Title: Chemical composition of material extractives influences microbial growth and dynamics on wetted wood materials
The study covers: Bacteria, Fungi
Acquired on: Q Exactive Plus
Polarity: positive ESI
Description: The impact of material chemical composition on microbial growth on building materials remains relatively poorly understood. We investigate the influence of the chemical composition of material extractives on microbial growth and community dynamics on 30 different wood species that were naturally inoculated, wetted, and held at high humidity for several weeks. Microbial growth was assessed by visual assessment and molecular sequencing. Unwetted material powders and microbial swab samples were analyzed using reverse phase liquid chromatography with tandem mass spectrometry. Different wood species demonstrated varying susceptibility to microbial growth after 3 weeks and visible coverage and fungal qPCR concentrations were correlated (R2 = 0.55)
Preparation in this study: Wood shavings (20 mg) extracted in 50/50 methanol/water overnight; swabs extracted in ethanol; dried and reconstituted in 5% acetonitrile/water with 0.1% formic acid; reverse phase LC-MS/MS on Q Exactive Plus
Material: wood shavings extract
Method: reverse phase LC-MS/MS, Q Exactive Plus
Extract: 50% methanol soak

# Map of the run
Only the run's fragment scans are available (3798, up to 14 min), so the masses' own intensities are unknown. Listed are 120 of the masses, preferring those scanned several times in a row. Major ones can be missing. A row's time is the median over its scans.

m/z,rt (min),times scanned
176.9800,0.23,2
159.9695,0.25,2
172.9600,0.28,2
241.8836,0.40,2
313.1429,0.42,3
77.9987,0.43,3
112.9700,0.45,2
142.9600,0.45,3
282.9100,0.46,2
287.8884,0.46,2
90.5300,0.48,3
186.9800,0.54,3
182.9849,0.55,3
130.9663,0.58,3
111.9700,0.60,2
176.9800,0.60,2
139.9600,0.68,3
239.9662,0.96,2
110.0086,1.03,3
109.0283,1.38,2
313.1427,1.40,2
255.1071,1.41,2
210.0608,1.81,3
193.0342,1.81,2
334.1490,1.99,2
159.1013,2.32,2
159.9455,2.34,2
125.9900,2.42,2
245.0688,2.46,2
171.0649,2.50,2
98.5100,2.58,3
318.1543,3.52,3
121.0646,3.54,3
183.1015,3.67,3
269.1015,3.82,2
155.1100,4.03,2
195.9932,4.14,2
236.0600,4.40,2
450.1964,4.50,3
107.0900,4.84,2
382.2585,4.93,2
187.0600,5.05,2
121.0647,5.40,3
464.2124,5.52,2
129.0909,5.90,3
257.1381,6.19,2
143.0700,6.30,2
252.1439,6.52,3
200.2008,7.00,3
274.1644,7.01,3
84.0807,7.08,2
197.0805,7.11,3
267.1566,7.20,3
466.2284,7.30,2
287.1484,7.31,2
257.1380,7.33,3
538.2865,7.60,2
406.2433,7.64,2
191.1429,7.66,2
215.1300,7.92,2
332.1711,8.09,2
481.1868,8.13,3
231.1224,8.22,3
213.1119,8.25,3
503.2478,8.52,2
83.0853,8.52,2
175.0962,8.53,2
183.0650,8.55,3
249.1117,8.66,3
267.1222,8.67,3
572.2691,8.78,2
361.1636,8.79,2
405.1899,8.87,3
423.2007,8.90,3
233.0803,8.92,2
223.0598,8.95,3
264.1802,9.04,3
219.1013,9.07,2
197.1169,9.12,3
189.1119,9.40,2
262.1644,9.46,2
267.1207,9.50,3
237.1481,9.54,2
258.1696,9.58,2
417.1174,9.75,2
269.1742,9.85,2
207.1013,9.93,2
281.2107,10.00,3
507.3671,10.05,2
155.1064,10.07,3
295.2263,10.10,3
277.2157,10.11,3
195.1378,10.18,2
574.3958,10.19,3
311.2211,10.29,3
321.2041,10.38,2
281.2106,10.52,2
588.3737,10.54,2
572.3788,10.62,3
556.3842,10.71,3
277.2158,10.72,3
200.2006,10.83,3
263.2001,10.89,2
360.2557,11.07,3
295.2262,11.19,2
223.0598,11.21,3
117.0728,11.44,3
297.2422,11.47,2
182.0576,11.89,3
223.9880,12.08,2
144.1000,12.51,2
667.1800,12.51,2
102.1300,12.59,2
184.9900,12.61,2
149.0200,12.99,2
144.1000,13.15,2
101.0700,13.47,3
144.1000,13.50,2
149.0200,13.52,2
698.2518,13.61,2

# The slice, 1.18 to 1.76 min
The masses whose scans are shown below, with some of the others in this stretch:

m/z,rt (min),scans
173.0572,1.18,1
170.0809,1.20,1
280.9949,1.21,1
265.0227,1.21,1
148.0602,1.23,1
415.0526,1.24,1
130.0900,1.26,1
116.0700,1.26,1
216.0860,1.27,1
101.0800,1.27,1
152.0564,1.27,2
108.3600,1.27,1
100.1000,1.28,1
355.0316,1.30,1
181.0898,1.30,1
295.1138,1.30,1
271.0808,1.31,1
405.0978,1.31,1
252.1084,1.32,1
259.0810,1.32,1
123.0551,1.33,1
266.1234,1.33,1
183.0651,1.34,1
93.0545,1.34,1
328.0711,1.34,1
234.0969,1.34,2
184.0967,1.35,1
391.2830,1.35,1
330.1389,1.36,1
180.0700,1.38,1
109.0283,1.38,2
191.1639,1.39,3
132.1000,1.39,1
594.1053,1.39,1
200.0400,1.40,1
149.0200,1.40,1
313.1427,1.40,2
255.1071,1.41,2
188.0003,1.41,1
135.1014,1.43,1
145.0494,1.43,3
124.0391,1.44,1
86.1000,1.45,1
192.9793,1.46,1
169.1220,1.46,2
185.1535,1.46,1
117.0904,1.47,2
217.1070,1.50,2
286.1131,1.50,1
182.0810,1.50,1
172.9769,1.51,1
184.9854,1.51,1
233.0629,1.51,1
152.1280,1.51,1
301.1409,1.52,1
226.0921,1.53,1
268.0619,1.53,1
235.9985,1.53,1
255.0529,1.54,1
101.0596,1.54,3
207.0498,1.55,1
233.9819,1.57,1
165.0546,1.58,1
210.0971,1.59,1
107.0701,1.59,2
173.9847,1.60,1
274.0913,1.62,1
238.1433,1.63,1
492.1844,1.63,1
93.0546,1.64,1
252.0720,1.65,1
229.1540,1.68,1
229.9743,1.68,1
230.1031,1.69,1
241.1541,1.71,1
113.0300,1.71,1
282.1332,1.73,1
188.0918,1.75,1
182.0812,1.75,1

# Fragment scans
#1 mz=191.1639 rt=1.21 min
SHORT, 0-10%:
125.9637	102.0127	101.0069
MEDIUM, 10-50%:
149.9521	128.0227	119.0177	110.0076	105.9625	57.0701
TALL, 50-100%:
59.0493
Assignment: Likely formula C10H22O3 ([M+H]+, ion C10H23O3+).

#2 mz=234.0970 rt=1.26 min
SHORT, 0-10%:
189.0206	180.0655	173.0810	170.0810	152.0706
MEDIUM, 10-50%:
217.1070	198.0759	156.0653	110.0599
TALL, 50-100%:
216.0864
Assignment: Likely formula C9H15NO6 ([M+H]+, ion C9H16NO6+).

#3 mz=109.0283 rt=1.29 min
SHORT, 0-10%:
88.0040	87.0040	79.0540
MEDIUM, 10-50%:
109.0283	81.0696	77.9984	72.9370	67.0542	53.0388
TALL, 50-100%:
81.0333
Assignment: The ion is C6H5O2+.
Candidates, with the chance of each: 0.27 1,4-benzoquinone, O=C1C=CC(=O)C=C1 as [M+H]+ | 0.16 1,2-Benzoquinone, O=C1C=CC=CC1=O as [M+H]+ | 0.04 Pyrogallol, Oc1cccc(O)c1O as [M+H-H2O]+ | 0.04 Hydroxyquinol, Oc1ccc(O)c(O)c1 as [M+H-H2O]+ | 0.49 other

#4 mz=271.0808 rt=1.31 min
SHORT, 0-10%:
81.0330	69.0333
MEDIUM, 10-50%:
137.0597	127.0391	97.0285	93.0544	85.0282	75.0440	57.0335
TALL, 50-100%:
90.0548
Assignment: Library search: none. Formula: undetermined. By mass alone: 127.0391 C6H7O3+, 97.0285 C5H5O2+, 90.0548 C3H8NO2+, 75.0440 C3H7O2+, 57.0335 C3H5O+.

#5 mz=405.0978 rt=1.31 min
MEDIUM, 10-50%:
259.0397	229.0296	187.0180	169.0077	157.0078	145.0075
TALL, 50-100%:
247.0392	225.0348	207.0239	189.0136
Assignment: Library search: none. Formula: undetermined. Mass differences fit C6H10O4 to 259.0397, C6H12O6 to 225.0348.

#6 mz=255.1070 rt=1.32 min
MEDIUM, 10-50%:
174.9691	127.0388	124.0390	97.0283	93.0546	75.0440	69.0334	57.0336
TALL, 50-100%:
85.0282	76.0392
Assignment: Likely formula C9H18O8 ([M+H]+, ion C9H19O8+).
Candidates for C9H18O8 [M+H]+, with the chance of each: 0.29 OCC(O)COC1OC(CO)C(O)C(O)C1O | 0.23 2-(alpha-galactosyl)glycerol, OCC(CO)OC1OC(CO)C(O)C(O)C1O | 0.05 OCC(CO)OC1(O)COC(CO)C(O)C1O | 0.43 other

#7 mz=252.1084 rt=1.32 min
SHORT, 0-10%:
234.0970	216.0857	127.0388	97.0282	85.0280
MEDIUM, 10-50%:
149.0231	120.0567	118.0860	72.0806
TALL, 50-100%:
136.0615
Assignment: Likely formula C10H13N5O3 ([M+H]+, ion C10H14N5O3+).
Candidates for C10H13N5O3 [M+H]+, with the chance of each: 0.27 cordycepin, Nc1ncnc2c1ncn2C1OC(CO)CC1O | 0.11 Deoxyadenosine, Nc1ncnc2c1ncn2C1CC(O)C(CO)O1 | 0.05 Oxetanocin A, Nc1ncnc2c1ncn2C1OC(CO)C1CO | 0.04 5'-deoxyadenosine, CC1OC(n2cnc3c(N)ncnc32)C(O)C1O | 0.53 other

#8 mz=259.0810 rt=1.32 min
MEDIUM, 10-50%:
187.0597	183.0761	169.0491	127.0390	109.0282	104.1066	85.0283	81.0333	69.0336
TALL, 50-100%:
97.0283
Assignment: The ion is C11H15O7+.

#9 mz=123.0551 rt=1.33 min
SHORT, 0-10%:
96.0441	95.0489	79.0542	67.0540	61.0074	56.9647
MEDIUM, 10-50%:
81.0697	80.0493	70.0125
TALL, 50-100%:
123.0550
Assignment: The ion is C6H7N2O+.

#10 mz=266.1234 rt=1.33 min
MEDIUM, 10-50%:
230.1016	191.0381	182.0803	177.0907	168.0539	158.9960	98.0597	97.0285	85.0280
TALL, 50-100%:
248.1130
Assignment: Tentative composition C10H20NO7+.
Candidates for C10H19NO7 [M+H]+, with the chance of each: 0.15 1-[(3-carboxypropyl)amino]-1-deoxy-fructofuranose, O=C(O)CCCNCC1(O)OC(CO)C(O)C1O | 0.06 O=C(O)CCCNC1C(O)OC(CO)C(O)C1O | 0.04 O=C(O)CCCNCC(=O)C(O)C(O)C(O)CO | 0.75 other

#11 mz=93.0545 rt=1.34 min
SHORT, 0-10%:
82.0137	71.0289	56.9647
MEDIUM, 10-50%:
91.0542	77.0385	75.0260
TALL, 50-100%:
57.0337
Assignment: Tentatively Glycerol, OCC(O)CO (C3H8O3, [M+H]+). Likely class: Organooxygen compounds.
Candidates for C3H8O3 [M+H]+, with the chance of each: 0.67 Glycerol, OCC(O)CO | 0.08 propane-1,1,2-triol, CC(O)C(O)O | 0.03 propane-1,2,2-triol, CC(O)(O)CO | 0.22 other

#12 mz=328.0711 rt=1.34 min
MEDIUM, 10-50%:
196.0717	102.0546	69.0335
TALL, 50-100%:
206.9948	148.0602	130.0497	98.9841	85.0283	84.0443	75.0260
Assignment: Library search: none. Formula: undetermined. By mass alone: 130.0497 C5H8NO3+, 102.0546 C4H8NO2+, 85.0283 C4H5O2+, 84.0443 C4H6NO+, 69.0335 C4H5O+. Often a marker: 84.0443 (glutamate or glutamine fragment); isomers are possible.

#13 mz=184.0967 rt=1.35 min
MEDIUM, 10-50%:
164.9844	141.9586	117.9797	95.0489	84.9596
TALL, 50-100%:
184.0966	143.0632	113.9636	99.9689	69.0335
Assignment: Tentative composition C9H14NO3+. This spectrum alone may not be enough to confirm it. Much of the strong signal is not assigned to this ion.

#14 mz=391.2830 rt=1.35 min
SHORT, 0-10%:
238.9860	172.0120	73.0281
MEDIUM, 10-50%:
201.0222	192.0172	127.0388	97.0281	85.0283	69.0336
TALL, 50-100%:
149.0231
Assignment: Likely formula C24H38O4 ([M+H]+, ion C24H39O4+). Likely class: Benzene and substituted derivatives.

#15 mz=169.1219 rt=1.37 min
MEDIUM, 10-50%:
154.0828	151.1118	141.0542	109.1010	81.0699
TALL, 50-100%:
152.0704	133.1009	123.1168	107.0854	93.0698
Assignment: Likely formula C10H16O2 ([M+H]+, ion C10H17O2+).

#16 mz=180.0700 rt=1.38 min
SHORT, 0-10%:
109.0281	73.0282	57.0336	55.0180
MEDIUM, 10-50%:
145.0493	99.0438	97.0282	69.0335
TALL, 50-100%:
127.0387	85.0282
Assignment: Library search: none. Formula: undetermined. By mass alone: 57.0336 C3H5O+.

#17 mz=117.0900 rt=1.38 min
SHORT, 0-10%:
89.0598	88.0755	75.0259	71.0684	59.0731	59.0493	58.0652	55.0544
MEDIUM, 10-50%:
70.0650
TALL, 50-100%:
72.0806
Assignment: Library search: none. Formula: undetermined. By mass alone: 72.0806 C4H10N+, 70.0650 C4H8N+, 58.0652 C3H8N+. Often a marker: 70.0650 (proline immonium); isomers are possible.

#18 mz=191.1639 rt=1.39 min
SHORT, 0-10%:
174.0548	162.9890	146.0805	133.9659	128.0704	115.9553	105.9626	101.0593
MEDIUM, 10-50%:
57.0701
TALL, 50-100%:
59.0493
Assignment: Likely formula C10H22O3 ([M+H]+, ion C10H23O3+). A better scan would help confirm this.

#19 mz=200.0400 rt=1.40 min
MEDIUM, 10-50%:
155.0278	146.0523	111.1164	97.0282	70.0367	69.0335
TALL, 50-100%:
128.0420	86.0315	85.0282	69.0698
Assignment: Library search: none. Formula: undetermined.

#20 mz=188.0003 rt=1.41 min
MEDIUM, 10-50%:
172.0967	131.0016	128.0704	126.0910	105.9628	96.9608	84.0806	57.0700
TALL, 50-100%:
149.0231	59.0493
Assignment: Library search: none. Formula: undetermined.

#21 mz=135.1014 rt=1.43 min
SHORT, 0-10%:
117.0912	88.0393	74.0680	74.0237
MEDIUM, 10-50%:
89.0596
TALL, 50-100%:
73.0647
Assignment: Likely formula C6H14O3 ([M+H]+, ion C6H15O3+). Likely class: Organooxygen compounds.
Candidates for C6H14O3 [M+H]+, with the chance of each: 0.60 2-(2-Ethoxyethoxy)ethanol, CCOCCOCCO | 0.40 other

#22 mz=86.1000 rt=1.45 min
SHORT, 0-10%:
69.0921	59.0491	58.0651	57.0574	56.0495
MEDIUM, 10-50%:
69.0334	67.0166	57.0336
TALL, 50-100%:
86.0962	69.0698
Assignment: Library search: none. Formula: undetermined.

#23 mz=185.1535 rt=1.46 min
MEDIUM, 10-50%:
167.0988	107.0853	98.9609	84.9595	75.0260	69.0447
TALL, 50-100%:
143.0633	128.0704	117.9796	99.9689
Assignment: Likely formula C11H20O2 ([M+H]+, ion C11H21O2+). Much of the strong signal is not assigned to this ion.

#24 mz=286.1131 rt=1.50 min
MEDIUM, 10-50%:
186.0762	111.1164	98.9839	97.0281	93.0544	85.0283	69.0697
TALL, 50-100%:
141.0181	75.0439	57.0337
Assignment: The ion is C9H20NO9+.

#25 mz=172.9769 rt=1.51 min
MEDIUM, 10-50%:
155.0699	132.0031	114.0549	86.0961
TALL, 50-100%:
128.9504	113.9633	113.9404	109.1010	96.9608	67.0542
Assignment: Reads as inorganic or metal-containing ion.

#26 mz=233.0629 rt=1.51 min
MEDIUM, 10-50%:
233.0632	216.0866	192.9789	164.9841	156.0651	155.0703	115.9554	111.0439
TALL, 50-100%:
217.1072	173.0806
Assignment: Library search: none. Formula: undetermined.

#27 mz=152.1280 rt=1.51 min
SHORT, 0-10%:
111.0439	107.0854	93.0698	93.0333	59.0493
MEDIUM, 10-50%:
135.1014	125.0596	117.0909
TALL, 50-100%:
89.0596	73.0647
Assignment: Tentatively 2-(2-Ethoxyethoxy)ethanol, CCOCCOCCO or a related isomer (C6H14O3, [M+NH4]+). Likely class: Organooxygen compounds.
Candidates for C6H14O3 [M+NH4]+, with the chance of each: 0.39 2-(2-Ethoxyethoxy)ethanol, CCOCCOCCO | 0.61 other

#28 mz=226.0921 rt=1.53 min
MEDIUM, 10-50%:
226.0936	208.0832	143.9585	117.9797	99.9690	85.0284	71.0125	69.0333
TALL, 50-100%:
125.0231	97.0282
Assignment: Tentative composition C7H16NO7+. This spectrum alone may not be enough to confirm it.
Candidates for C7H12O7 [M+NH4]+, with the chance of each: 0.05 O=COC1OC(C(O)CO)C(O)C1O | 0.04 [3,4,5-trihydroxy-6-(hydroxymethyl)oxan-2-yl] formate, O=COC1OC(CO)C(O)C(O)C1O (in silico) | 0.03 (3,4,5-trihydroxy-6-methoxyoxan-2-yl) formate, COC1OC(OC=O)C(O)C(O)C1O | 0.88 other

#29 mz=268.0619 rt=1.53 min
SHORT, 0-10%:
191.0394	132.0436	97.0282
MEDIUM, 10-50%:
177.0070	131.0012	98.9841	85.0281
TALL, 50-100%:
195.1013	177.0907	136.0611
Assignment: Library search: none. Formula: undetermined. By mass alone: 97.0282 C5H5O2+, 85.0281 C4H5O2+.

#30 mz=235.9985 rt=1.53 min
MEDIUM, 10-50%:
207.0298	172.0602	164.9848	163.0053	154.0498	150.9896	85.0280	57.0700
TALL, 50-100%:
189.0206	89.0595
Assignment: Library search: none. Formula: undetermined. By mass alone: 85.0280 C4H5O2+.

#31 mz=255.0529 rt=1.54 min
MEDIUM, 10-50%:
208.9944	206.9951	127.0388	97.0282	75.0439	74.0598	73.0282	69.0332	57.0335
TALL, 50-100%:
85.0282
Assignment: Tentative composition C8H15O7S+.

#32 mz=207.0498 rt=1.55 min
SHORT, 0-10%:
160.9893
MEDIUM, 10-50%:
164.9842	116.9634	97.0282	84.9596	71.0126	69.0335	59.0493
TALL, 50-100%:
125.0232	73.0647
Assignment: Likely formula C7H10O7 ([M+H]+, ion C7H11O7+).

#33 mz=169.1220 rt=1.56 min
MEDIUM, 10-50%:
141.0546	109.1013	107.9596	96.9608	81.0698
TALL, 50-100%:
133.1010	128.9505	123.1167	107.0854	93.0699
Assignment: Likely formula C10H16O2 ([M+H]+, ion C10H17O2+).

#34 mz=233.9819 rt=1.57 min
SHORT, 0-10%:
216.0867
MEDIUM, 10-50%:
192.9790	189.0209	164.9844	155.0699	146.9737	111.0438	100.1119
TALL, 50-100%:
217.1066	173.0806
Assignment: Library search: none. Formula: undetermined.

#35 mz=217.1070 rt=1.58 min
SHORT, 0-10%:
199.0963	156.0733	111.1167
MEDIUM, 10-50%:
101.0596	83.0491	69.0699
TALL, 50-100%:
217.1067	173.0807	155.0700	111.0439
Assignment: The ion is C10H17O5+.

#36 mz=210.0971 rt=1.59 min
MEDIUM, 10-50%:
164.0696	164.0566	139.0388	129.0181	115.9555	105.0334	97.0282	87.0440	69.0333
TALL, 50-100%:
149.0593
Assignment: Tentative composition C7H16NO6+. This spectrum alone may not be enough to confirm it.

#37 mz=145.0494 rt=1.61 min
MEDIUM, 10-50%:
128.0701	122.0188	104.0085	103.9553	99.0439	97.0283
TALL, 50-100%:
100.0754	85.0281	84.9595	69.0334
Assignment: Tentative composition C6H9O4+.

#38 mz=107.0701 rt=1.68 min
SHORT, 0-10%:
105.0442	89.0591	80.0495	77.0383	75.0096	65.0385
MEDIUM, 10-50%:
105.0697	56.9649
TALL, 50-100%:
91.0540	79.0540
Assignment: The ion is C4H11O3+. Much of the strong signal is not assigned to this ion.

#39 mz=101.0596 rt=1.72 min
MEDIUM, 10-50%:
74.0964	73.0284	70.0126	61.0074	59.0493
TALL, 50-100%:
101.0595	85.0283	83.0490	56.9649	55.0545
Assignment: The ion is C5H9O2+. May be an in-source fragment.

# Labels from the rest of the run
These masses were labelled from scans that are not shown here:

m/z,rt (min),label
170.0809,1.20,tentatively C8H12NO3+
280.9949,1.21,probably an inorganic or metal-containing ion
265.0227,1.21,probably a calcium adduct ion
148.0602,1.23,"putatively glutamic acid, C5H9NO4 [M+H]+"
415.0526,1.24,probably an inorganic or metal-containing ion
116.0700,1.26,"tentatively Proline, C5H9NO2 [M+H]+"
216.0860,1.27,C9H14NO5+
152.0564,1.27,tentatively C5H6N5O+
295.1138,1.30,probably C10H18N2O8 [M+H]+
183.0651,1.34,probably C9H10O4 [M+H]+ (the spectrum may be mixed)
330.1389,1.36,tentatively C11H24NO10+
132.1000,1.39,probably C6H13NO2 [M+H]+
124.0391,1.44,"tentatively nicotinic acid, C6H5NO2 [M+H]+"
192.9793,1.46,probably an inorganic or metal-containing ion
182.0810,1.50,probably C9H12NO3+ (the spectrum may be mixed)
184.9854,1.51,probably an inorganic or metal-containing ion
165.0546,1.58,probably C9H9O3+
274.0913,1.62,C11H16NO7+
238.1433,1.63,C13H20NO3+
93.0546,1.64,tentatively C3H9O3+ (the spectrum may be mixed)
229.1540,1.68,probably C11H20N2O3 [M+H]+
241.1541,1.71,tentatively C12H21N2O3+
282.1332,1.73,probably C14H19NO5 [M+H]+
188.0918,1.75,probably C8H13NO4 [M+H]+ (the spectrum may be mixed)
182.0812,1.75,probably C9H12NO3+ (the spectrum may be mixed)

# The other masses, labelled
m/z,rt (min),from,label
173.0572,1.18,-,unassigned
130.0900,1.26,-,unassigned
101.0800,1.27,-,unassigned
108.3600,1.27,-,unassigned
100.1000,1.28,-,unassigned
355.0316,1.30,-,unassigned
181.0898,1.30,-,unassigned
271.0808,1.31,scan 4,unassigned
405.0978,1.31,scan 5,unassigned
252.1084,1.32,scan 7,probably C10H13N5O3 [M+H]+
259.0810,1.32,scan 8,C11H15O7+
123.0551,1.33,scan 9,probably C6H7N2O+
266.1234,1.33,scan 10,tentatively C10H20NO7+
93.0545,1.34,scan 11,"tentatively Glycerol, C3H8O3 [M+H]+"
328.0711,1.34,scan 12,unassigned
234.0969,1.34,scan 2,probably C9H15NO6 [M+H]+
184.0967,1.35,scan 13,tentatively C9H14NO3+ (the spectrum may be mixed)
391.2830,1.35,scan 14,probably C24H38O4 [M+H]+
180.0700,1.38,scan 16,unassigned
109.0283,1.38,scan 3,C6H5O2+
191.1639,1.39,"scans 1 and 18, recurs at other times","probably C10H22O3 [M+H]+ (perhaps background, or a peak's tail)"
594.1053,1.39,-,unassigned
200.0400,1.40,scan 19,unassigned
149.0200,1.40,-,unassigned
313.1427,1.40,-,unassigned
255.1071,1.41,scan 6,probably C9H18O8 [M+H]+
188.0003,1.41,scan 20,unassigned
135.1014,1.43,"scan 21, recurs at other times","probably C6H14O3 [M+H]+ (perhaps background, or a peak's tail)"
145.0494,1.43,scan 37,tentatively C6H9O4+
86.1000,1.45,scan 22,unassigned
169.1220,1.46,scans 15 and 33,probably C10H16O2 [M+H]+
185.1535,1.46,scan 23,probably C11H20O2 [M+H]+ (the spectrum may be mixed)
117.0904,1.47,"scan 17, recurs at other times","unassigned (perhaps background, or a peak's tail)"
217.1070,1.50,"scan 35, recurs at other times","C10H17O5+ (perhaps background, or a peak's tail)"
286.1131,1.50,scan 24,C9H20NO9+
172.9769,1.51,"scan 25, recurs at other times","probably an inorganic or metal-containing ion (perhaps background, or a peak's tail)"
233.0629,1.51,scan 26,unassigned
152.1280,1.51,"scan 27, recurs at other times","tentatively 2-(2-Ethoxyethoxy)ethanol or an isomer, C6H14O3 [M+NH4]+, usually a lab contaminant (perhaps background, or a peak's tail)"
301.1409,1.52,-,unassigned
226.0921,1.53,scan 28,tentatively C7H16NO7+
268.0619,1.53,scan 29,unassigned
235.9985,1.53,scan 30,unassigned
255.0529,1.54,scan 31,tentatively C8H15O7S+
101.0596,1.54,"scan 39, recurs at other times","C5H9O2+ (perhaps background, or a peak's tail)"
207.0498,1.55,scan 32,probably C7H10O7 [M+H]+
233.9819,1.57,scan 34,unassigned
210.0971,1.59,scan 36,tentatively C7H16NO6+
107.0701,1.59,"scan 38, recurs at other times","probably C4H11O3+ (the spectrum may be mixed) (perhaps background, or a peak's tail)"
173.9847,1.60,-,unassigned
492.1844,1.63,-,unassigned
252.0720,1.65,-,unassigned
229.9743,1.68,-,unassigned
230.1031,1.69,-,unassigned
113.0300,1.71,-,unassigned